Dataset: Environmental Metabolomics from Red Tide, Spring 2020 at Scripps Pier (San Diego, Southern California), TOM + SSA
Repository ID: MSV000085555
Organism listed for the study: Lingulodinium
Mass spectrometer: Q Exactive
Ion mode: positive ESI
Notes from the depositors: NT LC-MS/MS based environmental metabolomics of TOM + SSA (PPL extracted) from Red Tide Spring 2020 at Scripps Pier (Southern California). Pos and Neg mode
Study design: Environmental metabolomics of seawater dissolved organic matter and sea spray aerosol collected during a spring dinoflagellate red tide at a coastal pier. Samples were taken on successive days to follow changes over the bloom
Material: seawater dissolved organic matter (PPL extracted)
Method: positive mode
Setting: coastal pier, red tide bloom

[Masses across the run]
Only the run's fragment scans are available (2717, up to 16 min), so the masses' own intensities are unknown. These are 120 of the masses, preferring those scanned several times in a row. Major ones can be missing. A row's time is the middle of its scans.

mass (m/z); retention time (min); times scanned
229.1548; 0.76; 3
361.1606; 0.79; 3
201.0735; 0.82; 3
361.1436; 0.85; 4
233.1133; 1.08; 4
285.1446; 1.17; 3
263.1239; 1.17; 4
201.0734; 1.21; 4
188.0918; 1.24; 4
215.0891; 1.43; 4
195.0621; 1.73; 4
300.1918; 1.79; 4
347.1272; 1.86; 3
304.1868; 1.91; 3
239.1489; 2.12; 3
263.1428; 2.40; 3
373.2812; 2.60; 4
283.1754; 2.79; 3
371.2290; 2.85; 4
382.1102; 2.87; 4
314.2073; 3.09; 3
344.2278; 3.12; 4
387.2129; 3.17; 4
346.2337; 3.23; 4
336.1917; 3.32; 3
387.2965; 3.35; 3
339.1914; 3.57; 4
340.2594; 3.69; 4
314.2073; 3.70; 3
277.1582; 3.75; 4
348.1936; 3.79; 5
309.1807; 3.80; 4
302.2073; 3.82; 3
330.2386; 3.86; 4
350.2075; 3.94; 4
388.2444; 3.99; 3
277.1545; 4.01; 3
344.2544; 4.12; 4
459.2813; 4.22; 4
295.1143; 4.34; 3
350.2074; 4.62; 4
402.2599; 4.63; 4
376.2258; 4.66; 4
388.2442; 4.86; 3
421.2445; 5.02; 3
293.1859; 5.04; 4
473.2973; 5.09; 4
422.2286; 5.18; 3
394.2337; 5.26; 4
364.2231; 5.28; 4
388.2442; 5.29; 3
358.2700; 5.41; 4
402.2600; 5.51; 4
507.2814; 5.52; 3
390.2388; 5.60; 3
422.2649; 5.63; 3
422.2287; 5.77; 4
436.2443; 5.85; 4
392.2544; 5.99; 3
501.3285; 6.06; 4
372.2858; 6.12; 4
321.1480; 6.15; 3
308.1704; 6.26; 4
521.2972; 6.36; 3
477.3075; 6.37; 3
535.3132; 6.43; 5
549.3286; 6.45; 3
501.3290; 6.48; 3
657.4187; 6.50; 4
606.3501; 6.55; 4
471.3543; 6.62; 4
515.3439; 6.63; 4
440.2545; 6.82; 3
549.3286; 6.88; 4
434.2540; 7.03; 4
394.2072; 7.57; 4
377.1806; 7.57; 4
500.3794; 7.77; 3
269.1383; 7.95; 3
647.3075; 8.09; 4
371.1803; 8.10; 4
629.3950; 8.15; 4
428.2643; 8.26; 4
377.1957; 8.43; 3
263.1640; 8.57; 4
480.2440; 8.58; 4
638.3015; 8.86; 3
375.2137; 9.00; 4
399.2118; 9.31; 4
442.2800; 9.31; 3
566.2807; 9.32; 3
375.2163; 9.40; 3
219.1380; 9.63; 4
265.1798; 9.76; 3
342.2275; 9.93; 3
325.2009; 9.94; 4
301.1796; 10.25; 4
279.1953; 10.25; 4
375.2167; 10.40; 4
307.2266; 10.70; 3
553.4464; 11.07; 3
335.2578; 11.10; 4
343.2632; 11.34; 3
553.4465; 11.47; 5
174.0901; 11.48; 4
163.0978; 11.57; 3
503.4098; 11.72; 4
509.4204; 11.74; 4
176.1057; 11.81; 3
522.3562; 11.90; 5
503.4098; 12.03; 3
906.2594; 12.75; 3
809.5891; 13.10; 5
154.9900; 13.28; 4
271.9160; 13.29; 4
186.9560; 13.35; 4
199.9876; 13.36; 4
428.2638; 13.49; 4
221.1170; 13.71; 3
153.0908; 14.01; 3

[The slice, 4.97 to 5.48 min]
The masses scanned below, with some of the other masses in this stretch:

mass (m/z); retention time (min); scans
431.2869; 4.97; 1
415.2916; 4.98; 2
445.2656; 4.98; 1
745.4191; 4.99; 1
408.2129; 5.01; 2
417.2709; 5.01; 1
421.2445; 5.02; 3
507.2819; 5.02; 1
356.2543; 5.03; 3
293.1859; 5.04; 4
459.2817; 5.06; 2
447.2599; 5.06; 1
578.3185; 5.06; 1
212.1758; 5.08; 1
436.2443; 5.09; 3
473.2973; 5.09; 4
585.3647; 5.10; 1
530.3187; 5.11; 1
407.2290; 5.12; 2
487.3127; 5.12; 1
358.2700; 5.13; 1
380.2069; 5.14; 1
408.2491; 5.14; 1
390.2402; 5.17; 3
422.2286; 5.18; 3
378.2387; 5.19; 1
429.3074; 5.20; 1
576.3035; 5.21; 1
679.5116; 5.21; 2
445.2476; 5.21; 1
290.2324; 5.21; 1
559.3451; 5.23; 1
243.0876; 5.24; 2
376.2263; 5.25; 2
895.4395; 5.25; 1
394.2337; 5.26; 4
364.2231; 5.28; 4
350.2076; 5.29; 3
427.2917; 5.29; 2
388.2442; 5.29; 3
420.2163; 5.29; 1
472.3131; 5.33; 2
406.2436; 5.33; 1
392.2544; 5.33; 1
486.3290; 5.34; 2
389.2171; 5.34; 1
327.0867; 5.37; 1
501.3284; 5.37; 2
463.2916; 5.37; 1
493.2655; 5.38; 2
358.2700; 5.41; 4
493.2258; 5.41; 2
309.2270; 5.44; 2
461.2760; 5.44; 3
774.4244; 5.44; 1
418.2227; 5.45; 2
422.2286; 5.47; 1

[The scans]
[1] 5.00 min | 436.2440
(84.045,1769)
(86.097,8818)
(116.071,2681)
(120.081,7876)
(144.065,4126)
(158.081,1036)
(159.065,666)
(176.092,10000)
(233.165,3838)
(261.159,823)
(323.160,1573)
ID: C22H34N3O6+; most likely C22H33N3O6 as [M+H]+. No structure assigned. Likely class: Polypeptides.
Peak formulas, by exact mass:
84.045: C4H6NO+
86.097: C5H12N+
116.071: C5H10NO2+
144.065: C6H10NO3+
158.081: C7H12NO3+
159.065: C7H11O4+
176.092: C7H14NO4+
233.165: C14H21N2O+
261.159: C15H21N2O2+
323.160: C16H23N2O5+

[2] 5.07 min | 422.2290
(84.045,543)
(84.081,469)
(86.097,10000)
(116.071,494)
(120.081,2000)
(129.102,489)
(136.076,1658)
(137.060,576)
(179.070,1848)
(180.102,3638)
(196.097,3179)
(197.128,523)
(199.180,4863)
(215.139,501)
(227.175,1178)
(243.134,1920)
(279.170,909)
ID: C21H32N3O6+; most likely C21H31N3O6 as [M+H]+. No structure assigned. A better scan would help confirm this.
Peak formulas, by exact mass:
84.045: C4H6NO+
84.081: C5H10N+
86.097: C5H12N+
116.071: C5H10NO2+
129.102: C6H13N2O+
136.076: C8H10NO+
137.060: C8H9O2+
179.070: C10H11O3+
180.102: C10H14NO2+
196.097: C10H14NO3+
197.128: C10H17N2O2+
199.180: C11H23N2O+
215.139: C10H19N2O3+
227.175: C12H23N2O2+
243.134: C11H19N2O4+
279.170: C15H23N2O3+

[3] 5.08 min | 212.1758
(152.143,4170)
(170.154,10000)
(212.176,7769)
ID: C11H22N3O+; most likely C11H21N3O as [M+H]+. No structure assigned.
Peak formulas, by exact mass:
152.143: C10H18N+ loss of CH4N2O
170.154: C10H20NO+ loss of CH2N2
212.176: C11H22N3O+ precursor

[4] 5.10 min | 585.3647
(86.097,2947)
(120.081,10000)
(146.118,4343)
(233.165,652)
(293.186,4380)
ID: The ion is C32H49N4O6+. Likely class: Carboxylic acids and derivatives.
Peak formulas, by exact mass:
86.097: C5H12N+
146.118: C7H16NO2+
233.165: C14H21N2O+
293.186: C16H25N2O3+

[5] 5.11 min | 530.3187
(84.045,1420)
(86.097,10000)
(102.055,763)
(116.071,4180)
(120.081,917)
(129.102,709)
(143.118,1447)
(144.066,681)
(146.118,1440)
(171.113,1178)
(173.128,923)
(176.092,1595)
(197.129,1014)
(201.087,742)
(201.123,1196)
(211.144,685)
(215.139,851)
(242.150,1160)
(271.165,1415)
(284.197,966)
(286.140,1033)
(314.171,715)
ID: Ion formula probably C24H44N5O8+. A better scan would help confirm this.
Peak formulas, by exact mass:
84.045: C4H6NO+
86.097: C5H12N+
102.055: C4H8NO2+
116.071: C5H10NO2+
129.102: C6H13N2O+
143.118: C7H15N2O+
144.066: C6H10NO3+
146.118: C7H16NO2+
171.113: C8H15N2O2+
173.128: C8H17N2O2+
176.092: C7H14NO4+
197.129: C10H17N2O2+
201.087: C8H13N2O4+
201.123: C9H17N2O3+
211.144: C11H19N2O2+
215.139: C10H19N2O3+
242.150: C11H20N3O3+
271.165: C13H23N2O4+
284.197: C14H26N3O3+
286.140: C12H20N3O5+
314.171: C14H24N3O5+

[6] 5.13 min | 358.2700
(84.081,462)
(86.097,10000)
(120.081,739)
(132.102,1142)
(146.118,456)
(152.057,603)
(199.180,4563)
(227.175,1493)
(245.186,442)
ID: C18H36N3O4+; most likely C18H35N3O4 as [M+H]+. No structure assigned.
Possible structures for C18H35N3O4 [M+H]+ (probability):
Leu-leu-leu, CC(C)CC(N)C(=O)NC(CC(C)C)C(=O)NC(CC(C)C)C(=O)O (0.15)
Ile-Ile-Ile, CCC(C)C(N)C(=O)NC(C(=O)NC(C(=O)O)C(C)CC)C(C)CC (0.04)
something else (0.81)
Peak formulas, by exact mass:
84.081: C5H10N+
86.097: C5H12N+
132.102: C6H14NO2+
146.118: C7H16NO2+
199.180: C11H23N2O+
227.175: C12H23N2O2+
245.186: C12H25N2O3+

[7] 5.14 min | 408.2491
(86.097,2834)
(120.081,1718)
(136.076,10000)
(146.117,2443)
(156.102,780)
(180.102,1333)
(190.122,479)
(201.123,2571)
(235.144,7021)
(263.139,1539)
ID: C21H34N3O5+; most likely C21H33N3O5 as [M+H]+. No structure assigned. Likely class: Polypeptides.
Possible structures for C21H33N3O5 [M+H]+ (probability):
COC(=O)C(CC(C)C)NC(=O)C(NC(=O)C(N)Cc1ccc(O)cc1)C(C)C (in silico) (0.06)
CCC(C)C(NC(=O)C(NC(=O)C(N)Cc1ccc(O)cc1)C(C)C)C(=O)OC (in silico) (0.04)
something else (0.90)
Peak formulas, by exact mass:
86.097: C5H12N+
136.076: C8H10NO+
146.117: C7H16NO2+
156.102: C8H14NO2+
180.102: C10H14NO2+
190.122: C12H16NO+
201.123: C9H17N2O3+
235.144: C13H19N2O2+
263.139: C14H19N2O3+

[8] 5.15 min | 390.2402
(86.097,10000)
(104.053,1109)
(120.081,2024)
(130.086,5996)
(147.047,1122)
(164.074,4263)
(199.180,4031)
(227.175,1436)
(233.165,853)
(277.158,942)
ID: C18H36N3O4S+; most likely C18H35N3O4S as [M+H]+. No structure assigned.
Peak formulas, by exact mass:
86.097: C5H12N+
104.053: C4H10NS+
130.086: C6H12NO2+
147.047: C6H11O2S+
164.074: C6H14NO2S+
199.180: C11H23N2O+
227.175: C12H23N2O2+
277.158: C12H25N2O3S+

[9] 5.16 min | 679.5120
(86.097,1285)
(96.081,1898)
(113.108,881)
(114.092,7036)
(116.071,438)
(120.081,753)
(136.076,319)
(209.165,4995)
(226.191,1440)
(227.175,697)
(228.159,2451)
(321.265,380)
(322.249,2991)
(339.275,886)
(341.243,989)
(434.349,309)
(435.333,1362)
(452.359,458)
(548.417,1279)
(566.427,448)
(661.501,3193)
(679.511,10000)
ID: Ion formula probably C36H67N6O6+.
Peak formulas, by exact mass:
86.097: C5H12N+
96.081: C6H10N+
113.108: C6H13N2+
114.092: C6H12NO+
116.071: C5H10NO2+
136.076: C8H10NO+
209.165: C12H21N2O+
226.191: C12H24N3O+
227.175: C12H23N2O2+
228.159: C12H22NO3+
322.249: C18H32N3O2+
339.275: C18H35N4O2+
341.243: C18H33N2O4+
435.333: C24H43N4O3+
452.359: C24H46N5O3+
548.417: C30H54N5O4+
566.427: C30H56N5O5+
661.501: C36H65N6O5+ loss of H2O
679.511: C36H67N6O6+ precursor

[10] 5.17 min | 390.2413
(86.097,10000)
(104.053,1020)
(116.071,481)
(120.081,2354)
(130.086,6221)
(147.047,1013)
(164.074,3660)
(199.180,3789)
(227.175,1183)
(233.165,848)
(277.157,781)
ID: C18H36N3O4S+; most likely C18H35N3O4S as [M+H]+. No structure assigned. A better scan would help confirm this.
Peak formulas, by exact mass:
86.097: C5H12N+
104.053: C4H10NS+
116.071: C5H10NO2+
130.086: C6H12NO2+
147.047: C6H11O2S+
164.074: C6H14NO2S+
199.180: C11H23N2O+
227.175: C12H23N2O2+
277.157: C12H25N2O3S+

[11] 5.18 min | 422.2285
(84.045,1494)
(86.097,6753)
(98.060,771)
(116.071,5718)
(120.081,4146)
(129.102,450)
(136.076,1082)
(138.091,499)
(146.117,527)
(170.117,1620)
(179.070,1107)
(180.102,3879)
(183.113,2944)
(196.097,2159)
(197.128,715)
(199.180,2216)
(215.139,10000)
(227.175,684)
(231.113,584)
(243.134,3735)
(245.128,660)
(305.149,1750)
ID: C21H32N3O6+; most likely C21H31N3O6 as [M+H]+. No structure assigned. Likely class: Polypeptides.
Peak formulas, by exact mass:
84.045: C4H6NO+
86.097: C5H12N+
98.060: C5H8NO+
116.071: C5H10NO2+
129.102: C6H13N2O+
136.076: C8H10NO+
138.091: C8H12NO+
146.117: C7H16NO2+
170.117: C9H16NO2+
179.070: C10H11O3+
180.102: C10H14NO2+
183.113: C9H15N2O2+
196.097: C10H14NO3+
197.128: C10H17N2O2+
199.180: C11H23N2O+
215.139: C10H19N2O3+
227.175: C12H23N2O2+
231.113: C13H15N2O2+
243.134: C11H19N2O4+
245.128: C14H17N2O2+
305.149: C16H21N2O4+

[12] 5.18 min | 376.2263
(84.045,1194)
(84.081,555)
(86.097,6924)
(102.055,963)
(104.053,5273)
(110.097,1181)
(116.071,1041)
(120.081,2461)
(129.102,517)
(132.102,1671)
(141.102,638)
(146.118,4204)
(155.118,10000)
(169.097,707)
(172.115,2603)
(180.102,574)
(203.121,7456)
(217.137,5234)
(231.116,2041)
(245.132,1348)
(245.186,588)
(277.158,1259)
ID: C17H34N3O4S+; most likely C17H33N3O4S as [M+H]+. No structure assigned. Likely class: Carboxylic acids and derivatives.
Peak formulas, by exact mass:
84.045: C4H6NO+
84.081: C5H10N+
86.097: C5H12N+
102.055: C4H8NO2+
104.053: C4H10NS+
110.097: C7H12N+
116.071: C5H10NO2+
129.102: C6H13N2O+
132.102: C6H14NO2+
141.102: C7H13N2O+
146.118: C7H16NO2+
155.118: C8H15N2O+
169.097: C8H13N2O2+
172.115: C9H18NS+
180.102: C10H14NO2+
203.121: C9H19N2OS+
217.137: C10H21N2OS+
231.116: C10H19N2O2S+
245.132: C11H21N2O2S+
245.186: C12H25N2O3+
277.158: C12H25N2O3S+ loss of C5H9NO

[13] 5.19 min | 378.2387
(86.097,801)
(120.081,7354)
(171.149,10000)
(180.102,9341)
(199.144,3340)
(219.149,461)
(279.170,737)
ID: C20H32N3O4+; most likely C20H31N3O4 as [M+H]+. No structure assigned. Likely class: Polypeptides.
Possible structures for C20H31N3O4 [M+H]+ (probability):
COC(=O)C(Cc1ccccc1)NC(=O)C(NC(=O)C(N)C(C)C)C(C)C (in silico) (0.21)
something else (0.79)
Peak formulas, by exact mass:
86.097: C5H12N+
171.149: C9H19N2O+
180.102: C10H14NO2+
199.144: C10H19N2O2+
219.149: C13H19N2O+
279.170: C15H23N2O3+ loss of C5H9NO

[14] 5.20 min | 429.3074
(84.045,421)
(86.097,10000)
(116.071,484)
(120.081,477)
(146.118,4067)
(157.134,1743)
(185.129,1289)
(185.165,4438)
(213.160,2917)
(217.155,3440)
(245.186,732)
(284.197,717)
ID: C21H41N4O5+; most likely C21H40N4O5 as [M+H]+. No structure assigned.
Peak formulas, by exact mass:
84.045: C4H6NO+
86.097: C5H12N+
116.071: C5H10NO2+
146.118: C7H16NO2+
157.134: C8H17N2O+
185.129: C9H17N2O2+
185.165: C10H21N2O+
213.160: C11H21N2O2+
217.155: C10H21N2O3+
245.186: C12H25N2O3+
284.197: C14H26N3O3+

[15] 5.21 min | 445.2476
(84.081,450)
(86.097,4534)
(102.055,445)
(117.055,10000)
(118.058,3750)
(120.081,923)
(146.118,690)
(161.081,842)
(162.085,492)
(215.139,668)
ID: Ion formula probably C18H38NO11+. The selected precursor is its M+1 isotope peak.

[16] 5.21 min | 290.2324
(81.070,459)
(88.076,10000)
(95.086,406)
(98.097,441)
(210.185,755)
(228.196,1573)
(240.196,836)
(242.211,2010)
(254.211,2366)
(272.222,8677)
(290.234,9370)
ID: The ion is C15H32NO4+.
Peak formulas, by exact mass:
81.070: C6H9+
88.076: C4H10NO+
95.086: C7H11+
98.097: C6H12N+
210.185: C13H24NO+
228.196: C13H26NO2+ loss of C2H6O2
240.196: C14H26NO2+
242.211: C14H28NO2+ loss of CH4O2
254.211: C15H28NO2+ loss of 2 H2O
272.222: C15H30NO3+ loss of H2O
290.234: C15H32NO4+ precursor

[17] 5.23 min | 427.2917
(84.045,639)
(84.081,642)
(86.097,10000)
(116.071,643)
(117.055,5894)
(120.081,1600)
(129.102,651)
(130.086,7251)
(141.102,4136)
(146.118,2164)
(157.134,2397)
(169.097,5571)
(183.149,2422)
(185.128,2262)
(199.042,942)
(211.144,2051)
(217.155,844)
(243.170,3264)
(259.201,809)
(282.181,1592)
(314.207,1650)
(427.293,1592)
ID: Ion formula probably C21H39N4O5+. This ion alone may not settle the call.
Peak formulas, by exact mass:
84.045: C4H6NO+
84.081: C5H10N+
86.097: C5H12N+
116.071: C5H10NO2+
117.055: C5H9O3+
129.102: C6H13N2O+
130.086: C6H12NO2+
141.102: C7H13N2O+
146.118: C7H16NO2+
157.134: C8H17N2O+
169.097: C8H13N2O2+
183.149: C10H19N2O+
185.128: C9H17N2O2+
211.144: C11H19N2O2+
217.155: C10H21N2O3+
243.170: C12H23N2O3+
259.201: C13H27N2O3+
282.181: C14H24N3O3+
314.207: C15H28N3O4+
427.293: C21H39N4O5+ precursor

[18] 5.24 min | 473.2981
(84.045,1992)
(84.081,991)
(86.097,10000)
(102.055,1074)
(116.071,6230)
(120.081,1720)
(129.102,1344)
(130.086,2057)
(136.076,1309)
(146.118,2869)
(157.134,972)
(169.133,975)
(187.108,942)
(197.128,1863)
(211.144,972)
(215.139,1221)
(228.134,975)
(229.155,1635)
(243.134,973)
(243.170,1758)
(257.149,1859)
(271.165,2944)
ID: Ion formula probably C22H41N4O7+. A better scan would help confirm this.
Peak formulas, by exact mass:
84.045: C4H6NO+
84.081: C5H10N+
86.097: C5H12N+
102.055: C4H8NO2+
116.071: C5H10NO2+
129.102: C6H13N2O+
130.086: C6H12NO2+
136.076: C8H10NO+
146.118: C7H16NO2+
157.134: C8H17N2O+
169.133: C9H17N2O+
187.108: C8H15N2O3+
197.128: C10H17N2O2+
211.144: C11H19N2O2+
215.139: C10H19N2O3+
228.134: C10H18N3O3+
229.155: C11H21N2O3+
243.134: C11H19N2O4+
243.170: C12H23N2O3+
257.149: C12H21N2O4+
271.165: C13H23N2O4+

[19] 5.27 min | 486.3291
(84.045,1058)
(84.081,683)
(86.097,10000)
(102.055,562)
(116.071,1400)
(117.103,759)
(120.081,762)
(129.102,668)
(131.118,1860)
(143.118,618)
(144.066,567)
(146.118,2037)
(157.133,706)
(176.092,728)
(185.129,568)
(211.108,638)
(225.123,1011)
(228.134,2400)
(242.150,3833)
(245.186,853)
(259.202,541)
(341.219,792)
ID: C23H44N5O6+; most likely C23H43N5O6 as [M+H]+. No structure assigned. A better scan would help confirm this.
Peak formulas, by exact mass:
84.045: C4H6NO+
84.081: C5H10N+
86.097: C5H12N+
102.055: C4H8NO2+
116.071: C5H10NO2+
117.103: C5H13N2O+
129.102: C6H13N2O+
131.118: C6H15N2O+
143.118: C7H15N2O+
144.066: C6H10NO3+
146.118: C7H16NO2+
157.133: C8H17N2O+
176.092: C7H14NO4+
185.129: C9H17N2O2+
211.108: C10H15N2O3+
225.123: C11H17N2O3+
228.134: C10H18N3O3+
242.150: C11H20N3O3+
245.186: C12H25N2O3+
259.202: C13H27N2O3+
341.219: C16H29N4O4+

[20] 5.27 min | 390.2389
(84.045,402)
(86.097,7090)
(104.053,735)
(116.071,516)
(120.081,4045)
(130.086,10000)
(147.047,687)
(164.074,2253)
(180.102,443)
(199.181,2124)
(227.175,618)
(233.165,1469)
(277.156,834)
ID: Tentative formulas, best first: C21H32N3O4+, score 0.53. If right, neutral C21H31N3O4, [M+H]+. Under C21H32N3O4+: assigned ions: 277.156 C15H21N2O3+, 233.165 C14H21N2O+, 227.175 C12H23N2O2+, 199.181 C11H23N2O+, 180.102 C10H14NO2+, 130.086 C6H12NO2+, 116.071 C5H10NO2+, 86.097 C5H12N+, 84.045 C4H6NO+.

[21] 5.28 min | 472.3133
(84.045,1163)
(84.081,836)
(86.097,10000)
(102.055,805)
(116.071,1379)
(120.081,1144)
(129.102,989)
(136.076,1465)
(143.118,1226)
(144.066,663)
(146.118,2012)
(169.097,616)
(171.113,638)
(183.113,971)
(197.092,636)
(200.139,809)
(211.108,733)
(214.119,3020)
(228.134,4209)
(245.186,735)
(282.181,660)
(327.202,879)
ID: C22H42N5O6+; most likely C22H41N5O6 as [M+H]+. No structure assigned. A better scan would help confirm this.
Peak formulas, by exact mass:
84.045: C4H6NO+
84.081: C5H10N+
86.097: C5H12N+
102.055: C4H8NO2+
116.071: C5H10NO2+
129.102: C6H13N2O+
136.076: C8H10NO+
143.118: C7H15N2O+
144.066: C6H10NO3+
146.118: C7H16NO2+
169.097: C8H13N2O2+
171.113: C8H15N2O2+
183.113: C9H15N2O2+
197.092: C9H13N2O3+
200.139: C9H18N3O2+
211.108: C10H15N2O3+
214.119: C9H16N3O3+
228.134: C10H18N3O3+
245.186: C12H25N2O3+
282.181: C14H24N3O3+

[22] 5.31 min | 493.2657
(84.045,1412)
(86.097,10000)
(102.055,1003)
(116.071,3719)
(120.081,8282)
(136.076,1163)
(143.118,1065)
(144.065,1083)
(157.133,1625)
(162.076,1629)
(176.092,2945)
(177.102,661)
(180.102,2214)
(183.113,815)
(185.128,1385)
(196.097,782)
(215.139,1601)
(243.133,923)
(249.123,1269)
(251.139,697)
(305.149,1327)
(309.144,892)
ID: Ion formula probably C24H37N4O7+.
Peak formulas, by exact mass:
84.045: C4H6NO+
86.097: C5H12N+
102.055: C4H8NO2+
116.071: C5H10NO2+
136.076: C8H10NO+
143.118: C7H15N2O+
144.065: C6H10NO3+
157.133: C8H17N2O+
162.076: C6H12NO4+
176.092: C7H14NO4+
177.102: C10H13N2O+
180.102: C10H14NO2+
183.113: C9H15N2O2+
185.128: C9H17N2O2+
196.097: C10H14NO3+
215.139: C10H19N2O3+
243.133: C11H19N2O4+
249.123: C13H17N2O3+
251.139: C13H19N2O3+
305.149: C16H21N2O4+
309.144: C15H21N2O5+

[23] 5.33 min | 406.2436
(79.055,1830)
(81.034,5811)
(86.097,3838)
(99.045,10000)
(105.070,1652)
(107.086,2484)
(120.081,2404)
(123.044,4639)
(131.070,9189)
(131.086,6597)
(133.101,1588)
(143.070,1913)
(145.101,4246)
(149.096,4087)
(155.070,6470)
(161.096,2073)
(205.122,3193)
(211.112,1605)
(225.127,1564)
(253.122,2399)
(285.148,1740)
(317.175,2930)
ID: Tentative formulas, best first: C19H36NO8+, score 0.83. Under C19H36NO8+: assigned product ions: 317.175 C19H25O4+, 211.112 C15H15O+, 205.122 C13H17O2+, 161.096 C11H13O+, 155.070 C8H11O3+, 149.096 C10H13O+, 145.101 C11H13+, 143.070 C7H11O3+, 133.101 C10H13+, 131.086 C10H11+, 131.070 C6H11O3+, 123.044 C7H7O2+, 107.086 C8H11+, 105.070 C8H9+, 99.045 C5H7O2+, 81.034 C5H5O+, 79.055 C6H7+.

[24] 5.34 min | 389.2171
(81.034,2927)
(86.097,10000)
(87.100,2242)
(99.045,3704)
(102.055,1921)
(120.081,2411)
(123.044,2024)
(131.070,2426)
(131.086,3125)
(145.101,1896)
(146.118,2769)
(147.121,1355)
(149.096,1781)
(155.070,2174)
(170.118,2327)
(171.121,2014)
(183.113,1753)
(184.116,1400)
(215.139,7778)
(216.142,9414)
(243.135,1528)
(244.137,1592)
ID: Low-mass fragments fit 170.118 C9H16NO2+, 155.070 C8H11O3+, 149.096 C10H13O+, 146.118 C7H16NO2+, 145.101 C11H13+, 131.086 C10H11+, 131.070 C6H11O3+, 123.044 C7H7O2+, 102.055 C4H8NO2+, 99.045 C5H7O2+, 86.097 C5H12N+, 81.034 C5H5O+.

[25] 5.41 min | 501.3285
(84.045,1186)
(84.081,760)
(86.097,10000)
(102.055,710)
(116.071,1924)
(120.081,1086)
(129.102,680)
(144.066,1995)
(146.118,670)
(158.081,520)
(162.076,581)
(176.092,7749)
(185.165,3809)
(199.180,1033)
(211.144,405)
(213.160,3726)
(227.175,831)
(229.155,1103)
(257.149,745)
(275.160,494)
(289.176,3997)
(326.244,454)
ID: Ion formula probably C24H45N4O7+.
Peak formulas, by exact mass:
84.045: C4H6NO+
84.081: C5H10N+
86.097: C5H12N+
102.055: C4H8NO2+
116.071: C5H10NO2+
129.102: C6H13N2O+
144.066: C6H10NO3+
146.118: C7H16NO2+
158.081: C7H12NO3+
162.076: C6H12NO4+
176.092: C7H14NO4+
185.165: C10H21N2O+
199.180: C11H23N2O+
211.144: C11H19N2O2+
213.160: C11H21N2O2+
227.175: C12H23N2O2+
229.155: C11H21N2O3+
275.160: C12H23N2O5+
289.176: C13H25N2O5+
326.244: C17H32N3O3+

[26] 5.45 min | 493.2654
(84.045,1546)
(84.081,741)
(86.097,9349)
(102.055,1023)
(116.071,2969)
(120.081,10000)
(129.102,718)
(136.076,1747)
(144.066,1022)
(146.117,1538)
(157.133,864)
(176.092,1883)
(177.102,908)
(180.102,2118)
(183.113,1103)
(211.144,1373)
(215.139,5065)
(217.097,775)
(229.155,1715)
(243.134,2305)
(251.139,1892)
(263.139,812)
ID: Ion formula probably C24H37N4O7+.
Peak formulas, by exact mass:
84.045: C4H6NO+
84.081: C5H10N+
86.097: C5H12N+
102.055: C4H8NO2+
116.071: C5H10NO2+
129.102: C6H13N2O+
136.076: C8H10NO+
144.066: C6H10NO3+
146.117: C7H16NO2+
157.133: C8H17N2O+
176.092: C7H14NO4+
177.102: C10H13N2O+
180.102: C10H14NO2+
183.113: C9H15N2O2+
211.144: C11H19N2O2+
215.139: C10H19N2O3+
217.097: C12H13N2O2+
229.155: C11H21N2O3+
243.134: C11H19N2O4+
251.139: C13H19N2O3+
263.139: C14H19N2O3+

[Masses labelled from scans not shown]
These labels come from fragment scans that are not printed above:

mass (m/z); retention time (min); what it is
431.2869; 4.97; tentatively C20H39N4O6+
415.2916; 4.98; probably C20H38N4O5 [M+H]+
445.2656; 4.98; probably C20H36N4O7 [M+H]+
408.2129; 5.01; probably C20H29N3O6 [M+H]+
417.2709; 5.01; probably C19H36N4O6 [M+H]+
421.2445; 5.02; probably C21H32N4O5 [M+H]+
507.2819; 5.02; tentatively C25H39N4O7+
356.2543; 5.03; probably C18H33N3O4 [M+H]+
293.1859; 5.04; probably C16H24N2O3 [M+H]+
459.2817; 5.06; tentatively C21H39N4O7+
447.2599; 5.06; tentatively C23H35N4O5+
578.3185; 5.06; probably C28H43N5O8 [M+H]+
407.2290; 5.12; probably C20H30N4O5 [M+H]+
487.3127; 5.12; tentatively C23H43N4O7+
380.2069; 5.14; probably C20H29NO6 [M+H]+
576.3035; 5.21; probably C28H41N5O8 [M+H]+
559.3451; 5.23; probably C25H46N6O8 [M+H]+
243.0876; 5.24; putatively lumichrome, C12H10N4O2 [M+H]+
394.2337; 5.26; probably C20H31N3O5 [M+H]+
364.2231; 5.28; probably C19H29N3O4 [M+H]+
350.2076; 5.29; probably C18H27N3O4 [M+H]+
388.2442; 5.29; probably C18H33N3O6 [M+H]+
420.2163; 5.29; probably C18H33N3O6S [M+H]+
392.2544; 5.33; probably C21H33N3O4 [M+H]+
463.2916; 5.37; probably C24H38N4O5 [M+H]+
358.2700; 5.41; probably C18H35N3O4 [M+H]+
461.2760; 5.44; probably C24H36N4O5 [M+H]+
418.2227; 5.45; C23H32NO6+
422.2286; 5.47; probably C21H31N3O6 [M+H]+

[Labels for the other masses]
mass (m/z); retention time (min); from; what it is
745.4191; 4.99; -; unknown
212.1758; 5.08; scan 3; probably C11H21N3O [M+H]+
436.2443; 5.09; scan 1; probably C22H33N3O6 [M+H]+
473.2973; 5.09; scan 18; tentatively C22H41N4O7+
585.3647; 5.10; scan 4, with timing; probably [2M+H]+ of the molecule that gives 293.1859 (C16H24N2O3)
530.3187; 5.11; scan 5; tentatively C24H44N5O8+
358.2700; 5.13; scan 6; probably C18H35N3O4 [M+H]+
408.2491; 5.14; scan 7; probably C21H33N3O5 [M+H]+
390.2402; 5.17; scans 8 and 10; probably C18H35N3O4S [M+H]+
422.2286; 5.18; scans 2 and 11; probably C21H31N3O6 [M+H]+
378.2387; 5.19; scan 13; probably C20H31N3O4 [M+H]+
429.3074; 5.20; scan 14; probably C21H40N4O5 [M+H]+
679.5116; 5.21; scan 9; tentatively C36H67N6O6+
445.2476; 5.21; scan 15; perhaps an isotope peak of C18H38NO11+
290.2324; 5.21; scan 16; C15H32NO4+
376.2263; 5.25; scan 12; probably C17H33N3O4S [M+H]+
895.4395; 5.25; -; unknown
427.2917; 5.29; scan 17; tentatively C21H39N4O5+
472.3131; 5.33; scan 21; probably C22H41N5O6 [M+H]+
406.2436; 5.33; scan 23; unknown
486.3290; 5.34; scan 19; probably C23H43N5O6 [M+H]+
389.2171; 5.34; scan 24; unknown
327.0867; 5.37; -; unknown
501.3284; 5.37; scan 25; tentatively C24H45N4O7+
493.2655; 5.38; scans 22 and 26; tentatively C24H37N4O7+
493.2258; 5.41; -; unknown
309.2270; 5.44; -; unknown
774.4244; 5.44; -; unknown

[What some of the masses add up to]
- At 5.04 min, 2 masses probably come from one molecule, C16H24N2O3: 293.1859 [M+H]+ and 585.3647 [2M+H]+.